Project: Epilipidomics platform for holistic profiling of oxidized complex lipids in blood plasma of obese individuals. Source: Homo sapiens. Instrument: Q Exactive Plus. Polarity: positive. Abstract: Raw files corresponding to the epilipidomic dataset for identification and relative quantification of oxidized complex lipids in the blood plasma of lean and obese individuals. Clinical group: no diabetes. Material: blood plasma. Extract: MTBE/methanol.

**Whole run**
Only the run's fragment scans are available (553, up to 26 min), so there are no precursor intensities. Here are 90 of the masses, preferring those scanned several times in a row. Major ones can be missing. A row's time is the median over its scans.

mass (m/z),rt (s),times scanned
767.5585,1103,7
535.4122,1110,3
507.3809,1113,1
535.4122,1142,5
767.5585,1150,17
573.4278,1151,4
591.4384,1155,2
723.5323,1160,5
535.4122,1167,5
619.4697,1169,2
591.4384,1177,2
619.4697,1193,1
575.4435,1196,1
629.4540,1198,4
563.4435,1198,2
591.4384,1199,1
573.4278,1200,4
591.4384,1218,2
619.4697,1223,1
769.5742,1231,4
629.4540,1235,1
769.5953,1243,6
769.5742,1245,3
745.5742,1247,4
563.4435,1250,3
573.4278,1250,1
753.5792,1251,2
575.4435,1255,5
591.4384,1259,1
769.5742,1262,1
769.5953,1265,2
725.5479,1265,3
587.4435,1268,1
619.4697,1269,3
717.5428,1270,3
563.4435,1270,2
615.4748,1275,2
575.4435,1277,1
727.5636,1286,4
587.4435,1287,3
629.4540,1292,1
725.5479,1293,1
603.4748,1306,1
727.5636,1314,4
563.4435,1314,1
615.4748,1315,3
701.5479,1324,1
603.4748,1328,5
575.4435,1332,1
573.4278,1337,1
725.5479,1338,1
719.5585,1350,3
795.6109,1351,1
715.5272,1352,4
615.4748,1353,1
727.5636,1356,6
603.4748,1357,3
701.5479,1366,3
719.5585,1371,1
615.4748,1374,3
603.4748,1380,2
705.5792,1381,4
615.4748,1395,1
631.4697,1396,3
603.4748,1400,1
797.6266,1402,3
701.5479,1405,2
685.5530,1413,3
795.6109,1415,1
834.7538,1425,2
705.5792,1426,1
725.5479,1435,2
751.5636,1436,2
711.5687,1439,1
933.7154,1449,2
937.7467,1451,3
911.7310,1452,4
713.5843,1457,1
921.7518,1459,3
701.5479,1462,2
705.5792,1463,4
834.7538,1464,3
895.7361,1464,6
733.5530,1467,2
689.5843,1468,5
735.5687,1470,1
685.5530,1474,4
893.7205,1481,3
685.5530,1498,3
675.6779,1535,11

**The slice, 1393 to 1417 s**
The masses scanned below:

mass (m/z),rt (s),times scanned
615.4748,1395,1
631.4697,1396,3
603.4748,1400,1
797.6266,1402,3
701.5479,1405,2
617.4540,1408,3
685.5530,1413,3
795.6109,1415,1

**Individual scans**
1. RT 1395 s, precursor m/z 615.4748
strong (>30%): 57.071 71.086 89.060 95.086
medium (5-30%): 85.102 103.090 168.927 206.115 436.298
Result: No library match. Formula: undetermined. By mass alone: 95.086 C7H11+, 89.060 C4H9O2+, 85.102 C6H13+, 71.086 C5H11+. Often a marker: 89.060 (polyethylene glycol unit); isomers are possible.

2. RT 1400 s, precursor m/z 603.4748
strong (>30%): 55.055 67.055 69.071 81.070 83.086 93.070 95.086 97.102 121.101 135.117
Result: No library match. Tentative formulas, best first: C34H68O6P+ 0.68. If right, neutral C34H67O6P, [M+H]+. If C34H68O6P+: fragments: 135.117 C10H15+, 121.101 C9H13+, 97.102 C7H13+, 95.086 C7H11+, 93.070 C7H9+, 83.086 C6H11+, 81.070 C6H9+, 69.071 C5H9+, 67.055 C5H7+, 55.055 C4H7+.

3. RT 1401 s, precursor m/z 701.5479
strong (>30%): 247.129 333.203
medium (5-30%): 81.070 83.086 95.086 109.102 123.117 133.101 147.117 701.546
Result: Ion formula probably C45H74NaO4+.

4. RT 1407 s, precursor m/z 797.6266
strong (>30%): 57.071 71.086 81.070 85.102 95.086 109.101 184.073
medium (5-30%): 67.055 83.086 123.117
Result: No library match. Formula: undetermined. By mass alone: 123.117 C9H15+, 109.101 C8H13+, 95.086 C7H11+, 85.102 C6H13+, 83.086 C6H11+, 81.070 C6H9+, 71.086 C5H11+, 67.055 C5H7+.

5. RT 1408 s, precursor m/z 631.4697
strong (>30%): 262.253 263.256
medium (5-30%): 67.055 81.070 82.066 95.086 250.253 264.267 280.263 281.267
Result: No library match. Formula: undetermined. By mass alone: 95.086 C7H11+, 82.066 C5H8N+, 81.070 C6H9+.

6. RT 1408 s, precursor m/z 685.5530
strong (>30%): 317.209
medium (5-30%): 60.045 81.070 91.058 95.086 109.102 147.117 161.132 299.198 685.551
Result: Ion formula probably C45H74NaO3+.

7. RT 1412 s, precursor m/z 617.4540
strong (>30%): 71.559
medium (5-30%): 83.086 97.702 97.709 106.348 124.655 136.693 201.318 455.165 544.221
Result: Ion formula probably C34H66O7P+. A better scan would help confirm this. Much of the strong signal is not assigned to this ion.

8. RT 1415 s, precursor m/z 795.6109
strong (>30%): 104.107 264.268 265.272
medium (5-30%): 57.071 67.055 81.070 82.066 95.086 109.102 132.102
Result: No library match. Formula: undetermined. By mass alone: 109.102 C8H13+, 104.107 C5H14NO+, 95.086 C7H11+, 82.066 C5H8N+, 81.070 C6H9+, 67.055 C5H7+. Often a marker: 104.107 (choline); isomers are possible.

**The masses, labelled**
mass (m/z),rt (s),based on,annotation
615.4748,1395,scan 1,unknown
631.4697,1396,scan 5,unknown
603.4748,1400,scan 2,unknown
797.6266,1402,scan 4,unknown
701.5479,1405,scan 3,tentatively C45H74NaO4+
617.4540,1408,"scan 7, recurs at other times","tentatively C34H66O7P+ (the spectrum may be mixed) (perhaps background, or a peak's tail)"
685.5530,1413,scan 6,tentatively C45H74NaO3+
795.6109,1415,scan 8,unknown